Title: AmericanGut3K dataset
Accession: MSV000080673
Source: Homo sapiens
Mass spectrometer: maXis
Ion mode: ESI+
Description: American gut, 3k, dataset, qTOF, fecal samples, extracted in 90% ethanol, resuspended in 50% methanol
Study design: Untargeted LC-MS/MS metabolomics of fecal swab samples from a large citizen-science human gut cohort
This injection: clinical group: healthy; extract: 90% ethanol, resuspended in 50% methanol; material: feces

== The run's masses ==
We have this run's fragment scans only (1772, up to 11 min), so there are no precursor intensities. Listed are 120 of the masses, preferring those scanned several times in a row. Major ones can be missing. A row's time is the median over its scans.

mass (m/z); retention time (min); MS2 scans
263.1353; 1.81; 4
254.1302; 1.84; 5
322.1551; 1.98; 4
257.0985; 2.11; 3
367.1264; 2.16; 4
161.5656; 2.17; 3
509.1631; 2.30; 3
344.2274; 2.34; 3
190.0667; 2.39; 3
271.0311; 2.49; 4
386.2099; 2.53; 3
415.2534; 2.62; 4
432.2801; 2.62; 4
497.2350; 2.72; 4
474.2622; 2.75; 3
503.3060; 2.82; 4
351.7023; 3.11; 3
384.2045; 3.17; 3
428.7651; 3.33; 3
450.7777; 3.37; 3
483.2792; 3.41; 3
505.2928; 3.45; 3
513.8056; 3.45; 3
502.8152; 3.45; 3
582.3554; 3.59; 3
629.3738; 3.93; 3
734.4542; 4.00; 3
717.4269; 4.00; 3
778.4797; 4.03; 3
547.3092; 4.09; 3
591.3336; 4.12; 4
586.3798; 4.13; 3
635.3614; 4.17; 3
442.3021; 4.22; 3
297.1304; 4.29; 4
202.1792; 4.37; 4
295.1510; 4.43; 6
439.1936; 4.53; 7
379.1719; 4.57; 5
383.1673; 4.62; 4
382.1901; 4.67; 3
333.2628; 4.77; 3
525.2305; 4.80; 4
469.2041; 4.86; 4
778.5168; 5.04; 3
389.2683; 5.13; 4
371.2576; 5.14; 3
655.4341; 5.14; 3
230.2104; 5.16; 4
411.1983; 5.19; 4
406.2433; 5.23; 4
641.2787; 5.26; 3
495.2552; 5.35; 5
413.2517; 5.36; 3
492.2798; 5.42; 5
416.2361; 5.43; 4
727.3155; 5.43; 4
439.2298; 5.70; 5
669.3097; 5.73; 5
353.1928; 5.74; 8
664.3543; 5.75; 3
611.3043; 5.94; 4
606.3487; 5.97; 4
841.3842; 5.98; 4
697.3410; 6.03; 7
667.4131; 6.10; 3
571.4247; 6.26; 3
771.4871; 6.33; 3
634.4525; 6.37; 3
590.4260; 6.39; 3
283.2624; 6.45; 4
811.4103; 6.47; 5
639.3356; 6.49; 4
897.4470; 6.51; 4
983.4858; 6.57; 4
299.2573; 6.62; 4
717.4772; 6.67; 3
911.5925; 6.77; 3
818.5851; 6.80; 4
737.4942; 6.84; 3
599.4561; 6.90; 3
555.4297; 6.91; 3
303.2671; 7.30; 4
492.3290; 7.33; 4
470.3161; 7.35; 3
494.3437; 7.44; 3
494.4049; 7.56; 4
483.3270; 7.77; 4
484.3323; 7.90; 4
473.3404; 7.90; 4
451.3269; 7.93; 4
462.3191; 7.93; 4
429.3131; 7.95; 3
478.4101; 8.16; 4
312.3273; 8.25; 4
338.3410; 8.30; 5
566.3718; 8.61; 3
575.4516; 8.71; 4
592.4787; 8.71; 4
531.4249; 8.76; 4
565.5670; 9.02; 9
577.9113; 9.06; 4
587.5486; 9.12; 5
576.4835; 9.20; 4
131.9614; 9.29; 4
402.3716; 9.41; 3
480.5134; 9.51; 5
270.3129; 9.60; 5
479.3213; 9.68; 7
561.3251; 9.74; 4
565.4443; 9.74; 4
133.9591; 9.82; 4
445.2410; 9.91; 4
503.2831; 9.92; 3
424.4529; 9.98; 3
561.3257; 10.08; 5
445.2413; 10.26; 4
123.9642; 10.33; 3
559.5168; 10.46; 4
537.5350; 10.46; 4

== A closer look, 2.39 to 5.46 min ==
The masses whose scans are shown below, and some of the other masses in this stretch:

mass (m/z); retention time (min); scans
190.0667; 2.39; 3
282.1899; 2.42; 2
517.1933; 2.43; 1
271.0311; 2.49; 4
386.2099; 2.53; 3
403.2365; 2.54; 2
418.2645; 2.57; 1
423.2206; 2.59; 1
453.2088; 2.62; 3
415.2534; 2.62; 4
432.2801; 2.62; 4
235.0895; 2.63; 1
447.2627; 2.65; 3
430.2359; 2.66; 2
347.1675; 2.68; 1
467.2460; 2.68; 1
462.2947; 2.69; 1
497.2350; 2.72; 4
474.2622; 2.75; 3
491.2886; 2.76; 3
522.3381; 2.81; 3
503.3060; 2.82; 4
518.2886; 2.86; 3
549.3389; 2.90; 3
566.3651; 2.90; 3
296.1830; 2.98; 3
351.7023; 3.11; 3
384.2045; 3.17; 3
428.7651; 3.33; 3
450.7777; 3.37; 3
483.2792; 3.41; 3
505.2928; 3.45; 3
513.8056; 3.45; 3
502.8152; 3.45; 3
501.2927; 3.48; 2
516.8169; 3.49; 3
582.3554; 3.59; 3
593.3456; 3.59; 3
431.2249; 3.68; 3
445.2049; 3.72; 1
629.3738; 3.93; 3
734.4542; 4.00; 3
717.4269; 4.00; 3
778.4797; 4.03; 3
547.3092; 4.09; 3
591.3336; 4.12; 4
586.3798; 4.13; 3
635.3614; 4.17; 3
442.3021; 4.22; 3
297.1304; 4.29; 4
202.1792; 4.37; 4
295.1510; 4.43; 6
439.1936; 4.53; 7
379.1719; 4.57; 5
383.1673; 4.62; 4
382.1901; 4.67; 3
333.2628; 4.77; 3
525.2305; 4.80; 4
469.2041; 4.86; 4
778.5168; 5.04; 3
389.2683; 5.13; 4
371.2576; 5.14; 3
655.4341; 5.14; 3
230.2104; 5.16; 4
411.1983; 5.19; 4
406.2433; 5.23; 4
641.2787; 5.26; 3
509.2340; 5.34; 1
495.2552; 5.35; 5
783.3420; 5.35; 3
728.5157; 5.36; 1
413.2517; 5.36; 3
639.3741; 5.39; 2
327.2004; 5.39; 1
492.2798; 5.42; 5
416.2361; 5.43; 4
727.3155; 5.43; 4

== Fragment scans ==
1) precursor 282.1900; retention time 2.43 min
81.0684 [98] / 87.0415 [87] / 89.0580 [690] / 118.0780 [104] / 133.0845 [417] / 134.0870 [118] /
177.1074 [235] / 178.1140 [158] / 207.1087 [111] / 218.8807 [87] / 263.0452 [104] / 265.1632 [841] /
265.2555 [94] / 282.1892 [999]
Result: Best ion formula, uncertain: C12H28NO6+. A better scan would help confirm this.

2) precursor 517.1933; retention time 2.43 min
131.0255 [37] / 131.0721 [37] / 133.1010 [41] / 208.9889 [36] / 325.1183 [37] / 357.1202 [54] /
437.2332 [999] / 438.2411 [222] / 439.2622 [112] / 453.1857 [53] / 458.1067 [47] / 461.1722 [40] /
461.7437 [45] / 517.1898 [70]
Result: Best ion formula, uncertain: C18H38NaO13S+. Another ion of the same compound would help confirm this.

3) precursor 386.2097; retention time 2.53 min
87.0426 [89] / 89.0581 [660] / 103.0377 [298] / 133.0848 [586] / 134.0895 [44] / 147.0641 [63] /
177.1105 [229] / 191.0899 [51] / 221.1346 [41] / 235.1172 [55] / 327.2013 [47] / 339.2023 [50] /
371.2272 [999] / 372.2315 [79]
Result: Likely magnesium adduct ion: MgC13H34N2O9+.

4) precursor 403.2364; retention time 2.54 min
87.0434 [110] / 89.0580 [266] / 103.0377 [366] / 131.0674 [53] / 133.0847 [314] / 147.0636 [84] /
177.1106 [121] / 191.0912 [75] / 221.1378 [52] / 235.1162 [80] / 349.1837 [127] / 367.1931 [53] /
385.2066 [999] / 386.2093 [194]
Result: Likely magnesium adduct ion: MgC14H36N4O6Na+.

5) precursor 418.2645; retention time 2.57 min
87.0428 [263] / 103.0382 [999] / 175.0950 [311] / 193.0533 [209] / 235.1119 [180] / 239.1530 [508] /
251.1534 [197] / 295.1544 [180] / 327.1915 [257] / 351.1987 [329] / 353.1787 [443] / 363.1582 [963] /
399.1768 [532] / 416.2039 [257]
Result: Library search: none. No formula scored well. Small ions: 103.0382 C4H7O3+.

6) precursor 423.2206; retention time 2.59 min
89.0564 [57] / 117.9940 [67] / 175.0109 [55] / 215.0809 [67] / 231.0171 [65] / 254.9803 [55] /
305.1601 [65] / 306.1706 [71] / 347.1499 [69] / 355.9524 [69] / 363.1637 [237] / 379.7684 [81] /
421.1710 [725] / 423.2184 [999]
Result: Best ion formula, uncertain: C26H32ClN2O+. A better scan would help confirm this.

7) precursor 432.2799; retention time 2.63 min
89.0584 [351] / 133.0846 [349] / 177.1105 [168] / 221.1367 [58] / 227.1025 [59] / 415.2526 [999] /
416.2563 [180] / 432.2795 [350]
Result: Fragment formulas: 415.2526 C18H39O10+, 221.1367 C10H21O5+. Likely Nonaethylene glycol, OCCOCCOCCOCCOCCOCCOCCOCCOCCO (C18H38O10, [M+NH4]+).

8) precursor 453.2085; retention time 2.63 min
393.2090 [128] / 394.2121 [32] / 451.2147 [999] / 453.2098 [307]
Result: Elutes with scan 7, and together they fit one molecule, C18H38O10, as [M+NH4]+ there and [M+K]+ here. The ion is then C18H38KO10+.

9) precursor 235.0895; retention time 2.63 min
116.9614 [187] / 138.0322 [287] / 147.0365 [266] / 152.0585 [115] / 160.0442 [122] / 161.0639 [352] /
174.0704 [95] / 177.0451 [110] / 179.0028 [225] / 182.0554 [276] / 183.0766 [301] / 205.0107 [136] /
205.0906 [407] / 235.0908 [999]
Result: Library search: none. No formula scored well.

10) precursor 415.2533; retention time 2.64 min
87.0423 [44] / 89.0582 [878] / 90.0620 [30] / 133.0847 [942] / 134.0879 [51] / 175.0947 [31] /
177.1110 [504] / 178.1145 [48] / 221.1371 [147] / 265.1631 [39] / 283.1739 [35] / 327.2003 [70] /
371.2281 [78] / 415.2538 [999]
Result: Elutes with scan 7, and together they fit one molecule, C18H38O10, as [M+NH4]+ there and [M+H]+ here. Assigned ions: 371.2281 C16H35O9+, 327.2003 C14H31O8+, 221.1371 C10H21O5+, 133.0847 C6H13O3+. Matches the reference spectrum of Nonaethylene glycol. Formula C18H38O10, ion [M+H]+, structure OCCOCCOCCOCCOCCOCCOCCOCCOCCO. Class: Organooxygen compounds.

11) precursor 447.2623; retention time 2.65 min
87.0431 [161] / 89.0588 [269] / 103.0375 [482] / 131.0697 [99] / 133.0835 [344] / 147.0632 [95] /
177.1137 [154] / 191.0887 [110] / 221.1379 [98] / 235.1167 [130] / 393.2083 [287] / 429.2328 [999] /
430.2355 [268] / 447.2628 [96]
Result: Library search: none. No formula scored well. Small ions: 89.0588 C4H9O2+, 87.0431 C4H7O2+.

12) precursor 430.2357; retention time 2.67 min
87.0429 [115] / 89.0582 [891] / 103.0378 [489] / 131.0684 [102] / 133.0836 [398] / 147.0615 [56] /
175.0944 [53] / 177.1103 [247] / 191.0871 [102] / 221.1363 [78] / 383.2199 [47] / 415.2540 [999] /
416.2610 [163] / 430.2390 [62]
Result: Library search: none. No formula scored well. Small ions: 103.0378 C4H7O3+, 87.0429 C4H7O2+.

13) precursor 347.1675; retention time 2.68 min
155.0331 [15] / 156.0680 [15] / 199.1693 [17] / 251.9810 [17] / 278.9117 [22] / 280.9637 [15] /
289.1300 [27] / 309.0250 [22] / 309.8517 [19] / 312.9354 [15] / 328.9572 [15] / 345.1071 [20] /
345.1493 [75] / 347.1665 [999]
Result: Best ion formula, uncertain: C14H28NaO8+. Another ion of the same compound would help confirm this.

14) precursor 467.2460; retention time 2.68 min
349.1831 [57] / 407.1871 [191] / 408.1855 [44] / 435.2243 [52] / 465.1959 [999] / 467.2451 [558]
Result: Best ion formula, uncertain: C19H40NaO11+. Another ion of the same compound would help confirm this.

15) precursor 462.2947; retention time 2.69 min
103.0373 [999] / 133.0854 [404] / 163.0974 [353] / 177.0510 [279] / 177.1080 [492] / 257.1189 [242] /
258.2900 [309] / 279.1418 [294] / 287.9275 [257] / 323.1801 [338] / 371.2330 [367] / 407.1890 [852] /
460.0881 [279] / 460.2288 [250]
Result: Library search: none. No formula scored well.

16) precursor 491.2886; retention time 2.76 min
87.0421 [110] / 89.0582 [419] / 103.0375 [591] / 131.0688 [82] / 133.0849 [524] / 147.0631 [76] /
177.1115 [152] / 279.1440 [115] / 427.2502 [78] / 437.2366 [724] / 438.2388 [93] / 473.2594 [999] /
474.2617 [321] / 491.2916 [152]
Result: Best ion formula, uncertain: C28H44O5P+. The call may need more than this one scan.

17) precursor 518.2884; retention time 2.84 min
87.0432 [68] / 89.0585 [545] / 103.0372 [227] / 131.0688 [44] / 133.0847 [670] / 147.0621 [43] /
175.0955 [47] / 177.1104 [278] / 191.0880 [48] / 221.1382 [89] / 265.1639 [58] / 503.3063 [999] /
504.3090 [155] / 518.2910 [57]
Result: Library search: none. No formula scored well. Small ions: 89.0585 C4H9O2+, 87.0432 C4H7O2+.

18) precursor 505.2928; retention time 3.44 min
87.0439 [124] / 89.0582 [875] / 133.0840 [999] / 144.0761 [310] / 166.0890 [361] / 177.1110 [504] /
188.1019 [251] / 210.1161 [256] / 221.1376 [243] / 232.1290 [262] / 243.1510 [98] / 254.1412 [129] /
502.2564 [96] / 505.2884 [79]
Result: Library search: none. No formula scored well. Small ions: 144.0761 C5H10N3O2+, 87.0439 C4H7O2+.

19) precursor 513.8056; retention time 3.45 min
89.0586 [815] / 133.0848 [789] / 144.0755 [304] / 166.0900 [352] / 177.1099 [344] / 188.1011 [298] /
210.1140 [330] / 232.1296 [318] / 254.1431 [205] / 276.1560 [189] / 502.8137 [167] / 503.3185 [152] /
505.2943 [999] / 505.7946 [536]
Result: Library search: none. No formula scored well. Small ions: 144.0755 C5H10N3O2+, 89.0586 C4H9O2+.

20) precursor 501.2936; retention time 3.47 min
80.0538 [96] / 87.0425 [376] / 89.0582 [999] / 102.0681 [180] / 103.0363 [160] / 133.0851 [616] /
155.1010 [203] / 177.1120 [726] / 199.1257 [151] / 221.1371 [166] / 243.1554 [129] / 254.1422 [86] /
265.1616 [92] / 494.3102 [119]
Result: Best ion formula, uncertain: C22H45O12+. A better scan would help confirm this.

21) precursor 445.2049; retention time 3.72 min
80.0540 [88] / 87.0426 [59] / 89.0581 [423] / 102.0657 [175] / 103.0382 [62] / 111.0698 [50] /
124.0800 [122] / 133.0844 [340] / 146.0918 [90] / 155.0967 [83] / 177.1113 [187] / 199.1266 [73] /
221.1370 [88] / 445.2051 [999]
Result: Best ion formula, uncertain: C21H33O10+. The call may need more than this one scan.

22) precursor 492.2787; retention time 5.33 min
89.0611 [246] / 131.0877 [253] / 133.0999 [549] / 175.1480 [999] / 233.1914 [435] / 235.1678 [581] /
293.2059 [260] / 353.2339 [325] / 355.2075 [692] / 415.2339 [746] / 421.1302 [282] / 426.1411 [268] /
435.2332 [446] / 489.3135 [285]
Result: Ion formula C23H42NO10+; adduct and structure open. A better scan would help confirm this.

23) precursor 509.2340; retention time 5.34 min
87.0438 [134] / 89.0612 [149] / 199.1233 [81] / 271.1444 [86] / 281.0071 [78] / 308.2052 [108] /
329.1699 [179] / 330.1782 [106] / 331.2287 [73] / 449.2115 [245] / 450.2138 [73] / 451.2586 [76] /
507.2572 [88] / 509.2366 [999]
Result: Best ion formula, uncertain: C24H38NaO10+. A better scan would help confirm this.

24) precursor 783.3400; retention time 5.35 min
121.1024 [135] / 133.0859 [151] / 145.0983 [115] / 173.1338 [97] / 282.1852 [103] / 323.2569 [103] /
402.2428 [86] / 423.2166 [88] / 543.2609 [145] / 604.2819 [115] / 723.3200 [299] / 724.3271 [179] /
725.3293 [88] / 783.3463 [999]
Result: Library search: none. No formula scored well. Losses from the precursor: C2H4O2 to 723.3200. Small ions: 133.0859 C6H13O3+.

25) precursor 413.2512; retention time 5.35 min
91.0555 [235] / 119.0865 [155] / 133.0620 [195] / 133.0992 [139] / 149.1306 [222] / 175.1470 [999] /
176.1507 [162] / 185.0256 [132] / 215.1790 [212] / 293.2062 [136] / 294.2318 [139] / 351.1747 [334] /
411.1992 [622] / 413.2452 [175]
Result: Best ion formula, uncertain: C22H37O7+. A better scan would help confirm this. Much of the strong signal is not assigned to this ion.

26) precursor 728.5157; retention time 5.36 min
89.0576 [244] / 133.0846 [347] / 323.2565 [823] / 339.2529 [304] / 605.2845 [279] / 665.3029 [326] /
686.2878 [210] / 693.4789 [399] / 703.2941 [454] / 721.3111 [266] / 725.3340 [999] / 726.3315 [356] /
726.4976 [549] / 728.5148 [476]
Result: Best ion formula, uncertain: C36H74NO13+. The call may need more than this one scan. Much of the strong signal is not assigned to this ion.

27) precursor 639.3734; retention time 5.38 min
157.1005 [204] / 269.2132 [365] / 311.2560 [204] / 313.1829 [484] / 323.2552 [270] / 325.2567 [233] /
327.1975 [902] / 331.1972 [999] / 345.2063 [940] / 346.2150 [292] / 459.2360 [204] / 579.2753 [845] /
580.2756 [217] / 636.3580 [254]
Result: Fragments: 345.2063 C21H29O4+, 157.1005 C12H13+. Best ion formula, uncertain: C34H55O11+.

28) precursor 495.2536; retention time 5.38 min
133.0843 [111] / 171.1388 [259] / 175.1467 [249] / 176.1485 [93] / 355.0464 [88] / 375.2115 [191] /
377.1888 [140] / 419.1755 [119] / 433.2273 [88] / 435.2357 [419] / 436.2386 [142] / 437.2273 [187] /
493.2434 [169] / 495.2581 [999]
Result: Best ion formula, uncertain: C24H40NaO9+. A better scan would help confirm this.

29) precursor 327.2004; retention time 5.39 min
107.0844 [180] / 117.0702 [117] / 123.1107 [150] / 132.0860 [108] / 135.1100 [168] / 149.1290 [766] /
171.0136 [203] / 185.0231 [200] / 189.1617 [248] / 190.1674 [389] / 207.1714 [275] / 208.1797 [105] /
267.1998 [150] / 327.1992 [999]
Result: Best ion formula, uncertain: C18H31O3S+. A better scan would help confirm this. Much of the strong signal is not assigned to this ion.

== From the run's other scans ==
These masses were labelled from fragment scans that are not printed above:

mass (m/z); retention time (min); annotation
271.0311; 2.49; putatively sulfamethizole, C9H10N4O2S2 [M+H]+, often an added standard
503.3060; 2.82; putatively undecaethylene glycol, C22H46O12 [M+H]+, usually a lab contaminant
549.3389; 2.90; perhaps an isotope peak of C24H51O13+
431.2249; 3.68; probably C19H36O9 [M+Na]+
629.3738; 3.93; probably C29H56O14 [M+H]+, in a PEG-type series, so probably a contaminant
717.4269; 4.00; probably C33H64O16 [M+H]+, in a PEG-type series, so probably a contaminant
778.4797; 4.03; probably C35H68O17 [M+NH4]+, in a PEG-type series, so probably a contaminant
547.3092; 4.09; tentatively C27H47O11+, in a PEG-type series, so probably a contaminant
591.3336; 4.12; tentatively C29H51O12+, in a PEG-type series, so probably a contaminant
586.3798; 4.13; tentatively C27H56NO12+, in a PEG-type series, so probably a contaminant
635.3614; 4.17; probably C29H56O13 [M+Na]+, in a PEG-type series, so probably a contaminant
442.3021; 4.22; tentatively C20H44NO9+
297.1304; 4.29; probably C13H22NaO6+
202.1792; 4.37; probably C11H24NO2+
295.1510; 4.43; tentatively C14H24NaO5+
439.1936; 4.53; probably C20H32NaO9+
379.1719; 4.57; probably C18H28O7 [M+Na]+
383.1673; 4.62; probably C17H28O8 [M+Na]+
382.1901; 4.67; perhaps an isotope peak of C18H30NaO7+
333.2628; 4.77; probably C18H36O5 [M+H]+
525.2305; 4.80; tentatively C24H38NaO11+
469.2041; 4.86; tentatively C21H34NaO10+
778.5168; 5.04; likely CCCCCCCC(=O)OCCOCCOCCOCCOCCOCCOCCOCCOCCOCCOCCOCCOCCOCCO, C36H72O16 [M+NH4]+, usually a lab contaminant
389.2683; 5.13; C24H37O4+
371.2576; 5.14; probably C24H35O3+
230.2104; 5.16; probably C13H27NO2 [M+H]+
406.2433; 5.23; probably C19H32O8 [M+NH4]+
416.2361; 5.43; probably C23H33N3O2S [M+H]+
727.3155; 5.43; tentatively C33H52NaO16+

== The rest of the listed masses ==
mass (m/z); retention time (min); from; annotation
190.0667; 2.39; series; likely an ethoxylated polymer, in a series 44.026 Da apart in neutral mass
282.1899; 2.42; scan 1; tentatively C12H28NO6+
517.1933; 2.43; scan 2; tentatively C18H38NaO13S+
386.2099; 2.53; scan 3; probably a magnesium adduct ion, in a PEG-type series, so probably a contaminant
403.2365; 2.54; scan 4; probably a magnesium adduct ion, in a PEG-type series, so probably a contaminant
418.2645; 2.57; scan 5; unknown
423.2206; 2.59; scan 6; tentatively C26H32ClN2O+
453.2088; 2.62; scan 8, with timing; probably [M+K]+ of the molecule that gives 415.2534 (putatively Nonaethylene glycol), usually a lab contaminant
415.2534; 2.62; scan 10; putatively Nonaethylene glycol, C18H38O10 [M+H]+, usually a lab contaminant
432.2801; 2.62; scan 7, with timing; probably [M+NH4]+ of the molecule that gives 415.2534 (putatively Nonaethylene glycol), usually a lab contaminant
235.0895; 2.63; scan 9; unknown
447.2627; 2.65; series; likely an ethoxylated polymer, in a series 44.026 Da apart in neutral mass
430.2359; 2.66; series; likely an ethoxylated polymer, in a series 44.026 Da apart in neutral mass
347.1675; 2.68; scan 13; tentatively C14H28NaO8+
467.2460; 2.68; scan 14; tentatively C19H40NaO11+
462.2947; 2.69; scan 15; unknown
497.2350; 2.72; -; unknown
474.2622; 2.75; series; likely an ethoxylated polymer, in a series 44.026 Da apart in neutral mass
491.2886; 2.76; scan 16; tentatively C28H44O5P+, in a PEG-type series, so probably a contaminant
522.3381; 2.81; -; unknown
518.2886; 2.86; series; likely an ethoxylated polymer, in a series 44.026 Da apart in neutral mass
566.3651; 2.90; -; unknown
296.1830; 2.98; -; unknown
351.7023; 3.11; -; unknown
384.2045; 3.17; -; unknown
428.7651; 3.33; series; likely an ethoxylated polymer, in a series 44.026 Da apart in neutral mass
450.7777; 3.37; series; likely an ethoxylated polymer, in a series 44.026 Da apart in neutral mass
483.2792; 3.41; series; likely an ethoxylated polymer, in a series 44.026 Da apart in neutral mass
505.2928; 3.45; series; likely an ethoxylated polymer, in a series 44.026 Da apart in neutral mass
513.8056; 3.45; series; likely an ethoxylated polymer, in a series 44.026 Da apart in neutral mass
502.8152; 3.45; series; likely an ethoxylated polymer, in a series 44.026 Da apart in neutral mass
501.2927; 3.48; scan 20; tentatively C22H45O12+, in a PEG-type series, so probably a contaminant
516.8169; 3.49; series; likely an ethoxylated polymer, in a series 44.026 Da apart in neutral mass
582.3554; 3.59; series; likely an ethoxylated polymer, in a series 44.026 Da apart in neutral mass
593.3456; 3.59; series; likely an ethoxylated polymer, in a series 44.026 Da apart in neutral mass
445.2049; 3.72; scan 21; tentatively C21H33O10+
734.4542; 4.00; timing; probably [M+NH4]+ of the molecule that gives 717.4269 (C33H64O16), in a PEG-type series, so probably a contaminant
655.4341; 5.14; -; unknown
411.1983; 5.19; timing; probably [M+Na]+ of the molecule that gives 406.2433 (C19H32O8)
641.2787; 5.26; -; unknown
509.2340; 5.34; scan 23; tentatively C24H38NaO10+
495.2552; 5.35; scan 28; tentatively C24H40NaO9+
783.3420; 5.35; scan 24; unknown
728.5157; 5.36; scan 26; tentatively C36H74NO13+ (the spectrum may be mixed)
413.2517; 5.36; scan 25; tentatively C22H37O7+ (the spectrum may be mixed)
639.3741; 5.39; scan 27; tentatively C34H55O11+
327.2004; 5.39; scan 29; tentatively C18H31O3S+ (the spectrum may be mixed)
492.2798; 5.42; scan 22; probably C23H42NO10+

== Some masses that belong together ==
- At 2.62 min, 3 masses probably come from one molecule, putatively Nonaethylene glycol (C18H38O10), usually a lab contaminant: 415.2534 [M+H]+, 432.2801 [M+NH4]+ and 453.2088 [M+K]+.
- At 4.00 min, 2 masses probably come from one molecule, C33H64O16, in a PEG-type series, so probably a contaminant: 717.4269 [M+H]+ and 734.4542 [M+NH4]+.
- At 5.23 min, 2 masses probably come from one molecule, C19H32O8: 406.2433 [M+NH4]+ and 411.1983 [M+Na]+.